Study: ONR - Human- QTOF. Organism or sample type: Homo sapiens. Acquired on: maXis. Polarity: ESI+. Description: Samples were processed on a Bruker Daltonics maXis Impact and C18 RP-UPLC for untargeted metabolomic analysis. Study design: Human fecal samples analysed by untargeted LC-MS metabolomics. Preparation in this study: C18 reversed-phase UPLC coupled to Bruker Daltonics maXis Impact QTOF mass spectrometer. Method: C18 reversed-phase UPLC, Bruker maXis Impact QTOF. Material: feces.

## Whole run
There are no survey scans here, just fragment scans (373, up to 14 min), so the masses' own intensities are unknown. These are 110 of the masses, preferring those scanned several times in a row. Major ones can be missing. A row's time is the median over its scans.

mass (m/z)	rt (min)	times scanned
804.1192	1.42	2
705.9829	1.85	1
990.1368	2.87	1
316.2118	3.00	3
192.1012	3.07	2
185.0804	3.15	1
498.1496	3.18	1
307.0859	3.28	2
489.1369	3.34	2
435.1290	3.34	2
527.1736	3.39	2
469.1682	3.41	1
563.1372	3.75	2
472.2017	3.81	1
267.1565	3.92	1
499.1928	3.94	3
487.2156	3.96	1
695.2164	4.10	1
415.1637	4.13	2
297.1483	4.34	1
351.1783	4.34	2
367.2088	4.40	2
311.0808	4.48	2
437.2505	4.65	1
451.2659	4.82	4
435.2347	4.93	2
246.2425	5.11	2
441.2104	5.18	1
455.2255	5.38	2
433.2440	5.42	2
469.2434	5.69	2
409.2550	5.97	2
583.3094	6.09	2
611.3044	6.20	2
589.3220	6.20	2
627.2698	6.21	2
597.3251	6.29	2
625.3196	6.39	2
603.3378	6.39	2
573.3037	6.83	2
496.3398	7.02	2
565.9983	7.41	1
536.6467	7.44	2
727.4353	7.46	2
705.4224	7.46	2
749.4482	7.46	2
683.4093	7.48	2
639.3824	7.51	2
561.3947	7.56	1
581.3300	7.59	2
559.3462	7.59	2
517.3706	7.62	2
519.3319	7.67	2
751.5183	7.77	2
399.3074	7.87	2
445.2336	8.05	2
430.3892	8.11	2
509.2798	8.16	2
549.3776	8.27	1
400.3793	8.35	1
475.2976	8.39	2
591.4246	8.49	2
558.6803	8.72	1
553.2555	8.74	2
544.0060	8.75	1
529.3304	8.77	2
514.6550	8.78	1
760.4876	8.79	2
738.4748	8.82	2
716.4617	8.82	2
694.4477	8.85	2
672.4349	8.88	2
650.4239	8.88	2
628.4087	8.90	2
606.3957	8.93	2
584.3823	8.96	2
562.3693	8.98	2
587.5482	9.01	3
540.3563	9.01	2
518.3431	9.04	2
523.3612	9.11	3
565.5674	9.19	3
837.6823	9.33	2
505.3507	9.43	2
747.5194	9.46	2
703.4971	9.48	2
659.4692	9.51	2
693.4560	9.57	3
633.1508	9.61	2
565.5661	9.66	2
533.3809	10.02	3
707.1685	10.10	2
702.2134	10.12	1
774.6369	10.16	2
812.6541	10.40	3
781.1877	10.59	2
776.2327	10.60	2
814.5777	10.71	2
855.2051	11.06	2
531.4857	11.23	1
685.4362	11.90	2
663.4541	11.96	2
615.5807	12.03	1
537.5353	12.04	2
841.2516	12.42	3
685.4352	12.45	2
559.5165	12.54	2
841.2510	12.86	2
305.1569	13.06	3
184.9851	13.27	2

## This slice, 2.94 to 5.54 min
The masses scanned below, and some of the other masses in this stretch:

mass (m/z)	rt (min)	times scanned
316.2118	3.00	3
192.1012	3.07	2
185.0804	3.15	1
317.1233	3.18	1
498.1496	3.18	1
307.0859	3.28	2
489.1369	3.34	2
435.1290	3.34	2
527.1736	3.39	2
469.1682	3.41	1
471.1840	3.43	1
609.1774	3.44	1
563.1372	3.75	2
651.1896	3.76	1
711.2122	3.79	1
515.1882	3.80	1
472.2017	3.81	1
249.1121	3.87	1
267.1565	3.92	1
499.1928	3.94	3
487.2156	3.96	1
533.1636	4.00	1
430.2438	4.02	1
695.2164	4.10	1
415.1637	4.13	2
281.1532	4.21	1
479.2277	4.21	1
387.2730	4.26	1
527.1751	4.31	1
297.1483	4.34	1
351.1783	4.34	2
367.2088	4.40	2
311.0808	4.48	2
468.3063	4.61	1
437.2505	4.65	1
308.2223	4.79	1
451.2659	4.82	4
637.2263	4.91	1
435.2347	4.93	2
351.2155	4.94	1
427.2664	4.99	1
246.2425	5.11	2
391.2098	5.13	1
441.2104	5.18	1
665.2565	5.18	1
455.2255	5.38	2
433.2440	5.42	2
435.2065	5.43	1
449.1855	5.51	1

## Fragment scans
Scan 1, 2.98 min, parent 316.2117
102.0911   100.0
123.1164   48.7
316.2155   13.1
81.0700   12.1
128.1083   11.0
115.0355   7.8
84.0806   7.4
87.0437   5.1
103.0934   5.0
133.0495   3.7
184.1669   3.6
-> Ion C16H30NO5+, likely [M+H]+ of C16H29NO5; structure open.
Ranked candidates for C16H29NO5 [M+H]+: COC(=O)CCC(=O)OCCN1C(C)(C)CC(O)CC1(C)C 11% | CC1(C)CC(OC(=O)CCCC(=O)O)CC(C)(C)N1CCO (in silico) 3% | COC(=O)CCC(=O)OC1CC(C)(C)N(CCO)C(C)(C)C1 (in silico) 3% | other 83%
Peak assignments: 81.0700 = C6H9+ | 84.0806 = C5H10N+ | 87.0437 = C4H7O2+ | 102.0911 = C5H12NO+ | 123.1164 = C9H15+ loss of C7H15NO5 | 128.1083 = C7H14NO+ loss of C9H16O4 | 316.2155 = C16H30NO5+ precursor

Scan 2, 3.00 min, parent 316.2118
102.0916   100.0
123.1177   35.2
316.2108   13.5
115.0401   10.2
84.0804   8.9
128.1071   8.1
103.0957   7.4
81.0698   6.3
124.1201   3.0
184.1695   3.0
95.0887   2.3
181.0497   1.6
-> Ion C16H30NO5+, likely [M+H]+ of C16H29NO5; structure open.
Ranked candidates for C16H29NO5 [M+H]+: COC(=O)CCC(=O)OCCN1C(C)(C)CC(O)CC1(C)C 11% | CC1(C)CC(OC(=O)CCCC(=O)O)CC(C)(C)N1CCO (in silico) 3% | COC(=O)CCC(=O)OC1CC(C)(C)N(CCO)C(C)(C)C1 (in silico) 3% | other 83%
Peak assignments: 81.0698 = C6H9+ | 84.0804 = C5H10N+ | 102.0916 = C5H12NO+ | 115.0401 = C5H7O3+ | 123.1177 = C9H15+ loss of C7H15NO5 | 128.1071 = C7H14NO+ loss of C9H16O4 | 316.2108 = C16H30NO5+ precursor

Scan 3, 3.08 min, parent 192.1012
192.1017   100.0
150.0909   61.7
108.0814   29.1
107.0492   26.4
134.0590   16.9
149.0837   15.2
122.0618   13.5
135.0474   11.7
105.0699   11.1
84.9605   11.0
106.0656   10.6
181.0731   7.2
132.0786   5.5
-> Ion formula C11H14NO2+; adduct and structure open.
Peak assignments: 105.0699 = C8H9+ loss of C3H5NO2 | 106.0656 = C7H8N+ loss of C4H6O2 | 107.0492 = C7H7O+ loss of C4H7NO | 108.0814 = C7H10N+ loss of C4H4O2 | 134.0590 = C8H8NO+ loss of C3H6O | 149.0837 = C9H11NO+• | 150.0909 = C9H12NO+ loss of C2H2O | 192.1017 = C11H14NO2+ precursor

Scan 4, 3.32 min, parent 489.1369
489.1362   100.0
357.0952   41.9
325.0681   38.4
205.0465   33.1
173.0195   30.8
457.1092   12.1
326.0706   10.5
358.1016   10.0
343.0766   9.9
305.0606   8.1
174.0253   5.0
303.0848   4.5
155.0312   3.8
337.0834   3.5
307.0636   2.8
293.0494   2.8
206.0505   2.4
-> Ion C22H26NaO11+, likely [M+Na]+ of C22H26O11; structure open.
Peak assignments: 155.0312 = C5H8NaO4+ | 205.0465 = C9H10NaO4+ | 307.0636 = C9H16NaO10+ loss of C13H10O | 325.0681 = C16H14NaO6+ loss of C6H12O5 | 343.0766 = C16H16NaO7+ loss of C6H10O4 | 357.0952 = C17H18NaO7+ loss of C5H8O4 | 358.1016 = C17H19NaO7+• | 457.1092 = C21H22NaO10+ loss of CH4O | 489.1362 = C22H26NaO11+ precursor

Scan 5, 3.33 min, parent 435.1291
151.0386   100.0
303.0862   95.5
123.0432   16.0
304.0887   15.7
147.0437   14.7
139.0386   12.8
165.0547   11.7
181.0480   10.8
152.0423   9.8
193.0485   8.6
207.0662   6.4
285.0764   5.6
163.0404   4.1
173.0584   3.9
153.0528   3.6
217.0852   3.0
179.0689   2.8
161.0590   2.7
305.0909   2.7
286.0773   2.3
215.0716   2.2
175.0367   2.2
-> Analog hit: a known compound | OCC1OC(Oc2cc(O)c3c(c2)OC(c2ccc(O)c(O)c2)C(O)C3)C(O)C1O | [M+H]+ | delta +12.0000 | +C. Ion C21H23O10+, neutral C21H22O10. The link is tentative.
Peak assignments: 123.0432 = C7H7O2+ | 139.0386 = C7H7O3+ | 147.0437 = C9H7O2+ | 151.0386 = C8H7O3+ | 161.0590 = C10H9O2+ | 165.0547 = C9H9O3+ | 193.0485 = C10H9O4+ | 207.0662 = C11H11O4+ | 285.0764 = C16H13O5+ loss of C5H10O5 | 303.0862 = C16H15O6+ loss of C5H8O4

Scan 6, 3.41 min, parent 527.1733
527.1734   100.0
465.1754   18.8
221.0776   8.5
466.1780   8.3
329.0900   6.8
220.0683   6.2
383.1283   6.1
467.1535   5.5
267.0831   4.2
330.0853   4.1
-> Ion C22H32NaO13+, likely [M+Na]+ of C22H32O13; structure open. Class: Saccharolipids.
Ranked candidates for C22H32O13 [M+Na]+: COc1cc(CCO)cc(OC)c1OC1OC(COC(=O)CC(C)(O)CC(=O)O)C(O)C(O)C1O (in silico) 10% | COc1cc(CC(O)CO)ccc1OC1OC(COC(=O)CC(C)(O)CC(=O)O)C(O)C(O)C1O (in silico) 4% | other 86%
Peak assignments: 221.0776 = C10H14NaO4+ | 267.0831 = C11H16NaO6+ | 465.1754 = C21H30NaO10+ loss of CH2O3 | 467.1535 = C20H28NaO11+ loss of C2H4O2 | 527.1734 = C22H32NaO13+ precursor

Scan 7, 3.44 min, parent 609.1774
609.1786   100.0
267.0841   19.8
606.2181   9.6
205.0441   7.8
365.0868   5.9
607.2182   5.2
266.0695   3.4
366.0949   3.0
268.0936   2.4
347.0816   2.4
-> Ion C26H34NaO15+, likely [M+Na]+ of C26H34O15; structure open.
Peak assignments: 267.0841 = C11H16NaO6+ | 347.0816 = C10H19O13+ | 609.1786 = C26H34NaO15+ precursor

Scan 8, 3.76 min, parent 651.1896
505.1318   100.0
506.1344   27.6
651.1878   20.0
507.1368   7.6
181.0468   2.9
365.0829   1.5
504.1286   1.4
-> Ion C28H36NaO16+, likely [M+Na]+ of C28H36O16; structure open.
Ranked candidates for C28H36O16 [M+Na]+: COc1cc(OC2OC(COC(=O)c3cc(OC)c(OC4OC(C)C(O)C(O)C4O)c(OC)c3)C(O)C(O)C2O)ccc1O 8% | COc1cc(OC2OC(COC(=O)c3cc(OC)c(O)c(OC)c3)C(O)C(O)C2O)ccc1OC1OC(C)C(O)C(O)C1O (in silico) 5% | COc1cc(O)ccc1OC1OC(COC(=O)c2cc(OC)c(OC3OC(C)C(O)C(O)C3O)c(OC)c2)C(O)C(O)C1O (in silico) 4% | other 83%
Peak assignments: 505.1318 = C22H26NaO12+ loss of C6H10O4 | 651.1878 = C28H36NaO16+ precursor

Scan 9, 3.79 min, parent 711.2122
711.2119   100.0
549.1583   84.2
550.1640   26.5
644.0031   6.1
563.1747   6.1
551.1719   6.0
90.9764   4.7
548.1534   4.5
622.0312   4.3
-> Ion C30H40NaO18+, likely [M+Na]+ of C30H40O18; structure open.
Ranked candidates for C30H40O18 [M+Na]+: COc1cc(OC2OC(COC(=O)c3cc(OC)c(OC4OC(CO)C(O)C(O)C4O)c(OC)c3)C(O)C(O)C2O)cc(OC)c1OC (in silico) 13% | COc1cc(C(=O)OCC2OC(Oc3c(OC)cc(CO)cc3OC)C(O)C(O)C2O)cc(OC)c1OC1OC(CO)C(O)C(O)C1O (in silico) 10% | other 77%
Peak assignments: 549.1583 = C24H30NaO13+ loss of C6H10O5 | 711.2119 = C30H40NaO18+ precursor

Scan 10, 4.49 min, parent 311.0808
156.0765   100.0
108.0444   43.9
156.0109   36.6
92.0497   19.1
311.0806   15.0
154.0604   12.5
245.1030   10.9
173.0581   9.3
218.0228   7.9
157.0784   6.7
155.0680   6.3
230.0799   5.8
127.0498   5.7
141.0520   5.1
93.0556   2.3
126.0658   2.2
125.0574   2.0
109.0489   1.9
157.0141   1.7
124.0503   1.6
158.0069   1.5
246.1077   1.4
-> [M+H]+ of C12H14N4O4S, probably Sulfadimethoxine, COc1cc(NS(=O)(=O)c2ccc(N)cc2)nc(OC)n1. Class: Benzene and substituted derivatives.
Ranked candidates for C12H14N4O4S [M+H]+: Sulfadimethoxine, COc1cc(NS(=O)(=O)c2ccc(N)cc2)nc(OC)n1 79% | sulphamoprine, COc1cc(OC)nc(NS(=O)(=O)c2ccc(N)cc2)n1 9% | Sulfadoxine, COc1ncnc(NS(=O)(=O)c2ccc(N)cc2)c1OC 5% | other 7%
Peak assignments: 92.0497 = C6H6N+ | 108.0444 = C6H6NO+ | 127.0498 = C5H7N2O2+ loss of C7H8N2O2S | 154.0604 = C6H8N3O2+ loss of C6H7NO2S | 156.0109 = C6H6NO2S+ loss of C6H9N3O2 | 156.0765 = C6H10N3O2+ loss of C6H5NO2S | 218.0228 = C6H8N3O4S+ loss of C6H7N | 245.1030 = C12H13N4O2+ loss of H2O2S | 311.0806 = C12H15N4O4S+ precursor

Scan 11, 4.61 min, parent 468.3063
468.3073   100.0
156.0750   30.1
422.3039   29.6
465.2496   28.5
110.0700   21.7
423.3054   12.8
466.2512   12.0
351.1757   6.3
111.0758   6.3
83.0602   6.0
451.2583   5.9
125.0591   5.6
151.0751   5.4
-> Tentative composition C24H42N3O6+. This scan alone may not settle the call.

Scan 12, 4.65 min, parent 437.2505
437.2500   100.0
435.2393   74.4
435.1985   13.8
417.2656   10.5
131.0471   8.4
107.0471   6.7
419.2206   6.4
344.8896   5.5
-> Tentative composition C22H38NaO7+. This scan alone may not settle the call.

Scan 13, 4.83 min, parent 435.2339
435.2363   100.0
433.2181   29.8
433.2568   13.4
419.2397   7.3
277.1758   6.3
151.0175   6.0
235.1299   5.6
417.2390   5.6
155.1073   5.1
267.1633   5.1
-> Tentative composition C22H36NaO7+. This scan alone may not settle the call.

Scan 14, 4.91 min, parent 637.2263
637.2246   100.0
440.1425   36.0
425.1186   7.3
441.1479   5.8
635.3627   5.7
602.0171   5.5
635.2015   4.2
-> [M+Na]+ of C32H38O12; a weak lead is COc1ccc(C(O)C(CO)Oc2c(OC)cc(C3OCC4C(c5cc(OC)c(O)c(OC)c5)OCC34)cc2OC)cc1O or something close to it.
Peak assignments: 425.1186 = C21H22NaO8+ | 440.1425 = C22H25NaO8+• | 637.2246 = C32H38NaO12+ precursor

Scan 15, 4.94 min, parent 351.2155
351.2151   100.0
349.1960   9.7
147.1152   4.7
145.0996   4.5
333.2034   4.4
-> Tentative composition C20H31O5+. This scan alone may not settle the call.

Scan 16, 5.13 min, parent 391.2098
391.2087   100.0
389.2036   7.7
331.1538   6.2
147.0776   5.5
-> Tentative composition C20H32NaO6+. This scan alone may not settle the call.
Peak assignments: 147.0776 = C8H12NaO+ | 331.1538 = C17H24NaO5+ loss of C3H8O

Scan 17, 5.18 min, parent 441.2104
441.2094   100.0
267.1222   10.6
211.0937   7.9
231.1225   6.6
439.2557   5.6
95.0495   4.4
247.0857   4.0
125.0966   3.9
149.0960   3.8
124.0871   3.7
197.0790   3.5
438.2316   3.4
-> Tentative composition C20H34NaO9+.
Peak assignments: 95.0495 = C6H7O+ | 125.0966 = C8H13O+ | 149.0960 = C10H13O+ | 197.0790 = C8H14NaO4+ | 211.0937 = C9H16NaO4+ | 231.1225 = C11H19O5+ | 441.2094 = C20H34NaO9+ precursor

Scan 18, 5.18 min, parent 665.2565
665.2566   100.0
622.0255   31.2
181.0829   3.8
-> Ion formula C34H42NaO12+; adduct and structure open. This ion alone may not settle the call.

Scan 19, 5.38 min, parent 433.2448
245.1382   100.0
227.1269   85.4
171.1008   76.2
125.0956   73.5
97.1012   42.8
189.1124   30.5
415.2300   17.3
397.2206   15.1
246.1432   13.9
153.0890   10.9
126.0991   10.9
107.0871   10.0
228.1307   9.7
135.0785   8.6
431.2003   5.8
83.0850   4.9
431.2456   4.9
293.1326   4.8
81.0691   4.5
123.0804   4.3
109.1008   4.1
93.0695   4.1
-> Tentative composition C21H37O9+.
Peak assignments: 81.0691 = C6H9+ | 83.0850 = C6H11+ | 93.0695 = C7H9+ | 97.1012 = C7H13+ | 109.1008 = C8H13+ | 123.0804 = C8H11O+ | 125.0956 = C8H13O+ | 171.1008 = C9H15O3+ | 189.1124 = C9H17O4+ | 227.1269 = C12H19O4+ | 245.1382 = C12H21O5+ loss of C9H16O4 | 397.2206 = C21H33O7+ loss of 2 H2O | 415.2300 = C21H35O8+ loss of H2O

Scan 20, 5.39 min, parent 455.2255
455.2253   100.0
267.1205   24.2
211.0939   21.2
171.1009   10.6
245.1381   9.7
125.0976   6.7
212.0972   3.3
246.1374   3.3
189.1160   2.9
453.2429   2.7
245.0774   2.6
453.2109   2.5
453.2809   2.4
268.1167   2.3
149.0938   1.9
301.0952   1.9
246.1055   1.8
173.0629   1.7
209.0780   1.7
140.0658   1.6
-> Tentative composition C21H36NaO9+.
Peak assignments: 149.0938 = C8H14NaO+ | 171.1009 = C9H15O3+ | 209.0780 = C9H14NaO4+ | 211.0939 = C9H16NaO4+ | 245.1381 = C12H21O5+ | 267.1205 = C12H20NaO5+ loss of C9H16O4 | 455.2253 = C21H36NaO9+ precursor

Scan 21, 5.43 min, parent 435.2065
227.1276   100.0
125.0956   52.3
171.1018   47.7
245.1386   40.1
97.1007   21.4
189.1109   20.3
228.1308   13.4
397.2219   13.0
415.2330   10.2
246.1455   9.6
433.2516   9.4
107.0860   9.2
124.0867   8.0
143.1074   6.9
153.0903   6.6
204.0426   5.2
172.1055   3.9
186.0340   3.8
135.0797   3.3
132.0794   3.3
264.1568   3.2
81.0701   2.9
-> By mass alone: 143.1074 C8H15O2+, 107.0860 C8H11+, 97.1007 C7H13+.

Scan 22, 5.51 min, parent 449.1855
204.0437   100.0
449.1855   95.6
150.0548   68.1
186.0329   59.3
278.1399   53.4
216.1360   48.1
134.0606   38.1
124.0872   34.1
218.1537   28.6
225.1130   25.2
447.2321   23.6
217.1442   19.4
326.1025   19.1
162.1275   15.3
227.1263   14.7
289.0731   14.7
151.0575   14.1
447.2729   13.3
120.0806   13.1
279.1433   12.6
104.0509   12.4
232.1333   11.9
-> Ion C21H29N4O5S+, likely [M+H]+ of C21H28N4O5S; structure open. This scan alone may not settle the call.
Peak assignments: 120.0806 = C8H10N+ | 124.0872 = C6H10N3+ | 134.0606 = C8H8NO+ | 150.0548 = C8H8NO2+ | 162.1275 = C11H16N+ | 218.1537 = C14H20NO+ | 232.1333 = C14H18NO2+ | 278.1399 = C15H20NO4+ loss of C6H9N3OS | 289.0731 = C10H15N3O5S+• | 326.1025 = C18H16NO5+ | 449.1855 = C21H29N4O5S+ precursor

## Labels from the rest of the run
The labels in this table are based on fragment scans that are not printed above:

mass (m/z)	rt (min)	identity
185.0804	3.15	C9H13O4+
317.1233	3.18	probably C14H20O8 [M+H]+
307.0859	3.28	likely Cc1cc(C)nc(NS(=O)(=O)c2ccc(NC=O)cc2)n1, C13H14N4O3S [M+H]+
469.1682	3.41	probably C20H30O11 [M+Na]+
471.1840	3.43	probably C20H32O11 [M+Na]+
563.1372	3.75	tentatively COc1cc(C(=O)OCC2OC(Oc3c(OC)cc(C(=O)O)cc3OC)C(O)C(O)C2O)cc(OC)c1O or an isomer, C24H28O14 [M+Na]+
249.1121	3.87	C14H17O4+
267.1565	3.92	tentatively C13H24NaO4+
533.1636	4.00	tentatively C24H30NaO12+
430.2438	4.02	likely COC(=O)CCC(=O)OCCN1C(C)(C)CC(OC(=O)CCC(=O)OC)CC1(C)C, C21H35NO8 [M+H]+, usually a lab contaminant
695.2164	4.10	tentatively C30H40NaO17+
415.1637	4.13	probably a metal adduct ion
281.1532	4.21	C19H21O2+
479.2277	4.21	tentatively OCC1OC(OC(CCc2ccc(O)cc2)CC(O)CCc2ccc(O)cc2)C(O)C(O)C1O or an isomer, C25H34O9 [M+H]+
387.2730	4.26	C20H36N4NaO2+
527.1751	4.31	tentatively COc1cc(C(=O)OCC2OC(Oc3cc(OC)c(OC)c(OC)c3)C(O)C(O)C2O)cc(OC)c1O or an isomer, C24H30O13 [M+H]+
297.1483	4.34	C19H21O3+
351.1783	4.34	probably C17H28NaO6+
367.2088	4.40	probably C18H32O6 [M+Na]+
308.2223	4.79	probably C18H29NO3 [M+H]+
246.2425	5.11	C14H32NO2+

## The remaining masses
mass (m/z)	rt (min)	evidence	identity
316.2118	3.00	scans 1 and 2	probably C16H29NO5 [M+H]+
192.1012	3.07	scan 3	C11H14NO2+
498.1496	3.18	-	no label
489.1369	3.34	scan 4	probably C22H26O11 [M+Na]+
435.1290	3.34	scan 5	probably C21H22O10 [M+H]+
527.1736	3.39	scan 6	probably C22H32O13 [M+Na]+
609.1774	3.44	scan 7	probably C26H34O15 [M+Na]+
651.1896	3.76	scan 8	probably C28H36O16 [M+Na]+
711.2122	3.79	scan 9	probably C30H40O18 [M+Na]+
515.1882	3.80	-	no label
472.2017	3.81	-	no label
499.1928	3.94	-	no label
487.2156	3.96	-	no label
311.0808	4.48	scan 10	likely Sulfadimethoxine, C12H14N4O4S [M+H]+, often an added standard
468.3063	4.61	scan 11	tentatively C24H42N3O6+
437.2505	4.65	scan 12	tentatively C22H38NaO7+
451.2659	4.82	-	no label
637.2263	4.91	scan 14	tentatively COc1ccc(C(O)C(CO)Oc2c(OC)cc(C3OCC4C(c5cc(OC)c(O)c(OC)c5)OCC34)cc2OC)cc1O or an isomer, C32H38O12 [M+Na]+
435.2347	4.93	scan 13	tentatively C22H36NaO7+
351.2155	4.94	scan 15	tentatively C20H31O5+
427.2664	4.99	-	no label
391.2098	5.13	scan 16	tentatively C20H32NaO6+
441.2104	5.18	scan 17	tentatively C20H34NaO9+
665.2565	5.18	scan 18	probably C34H42NaO12+
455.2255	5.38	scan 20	tentatively C21H36NaO9+
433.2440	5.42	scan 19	tentatively C21H37O9+
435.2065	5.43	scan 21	no label
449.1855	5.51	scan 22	probably C21H28N4O5S [M+H]+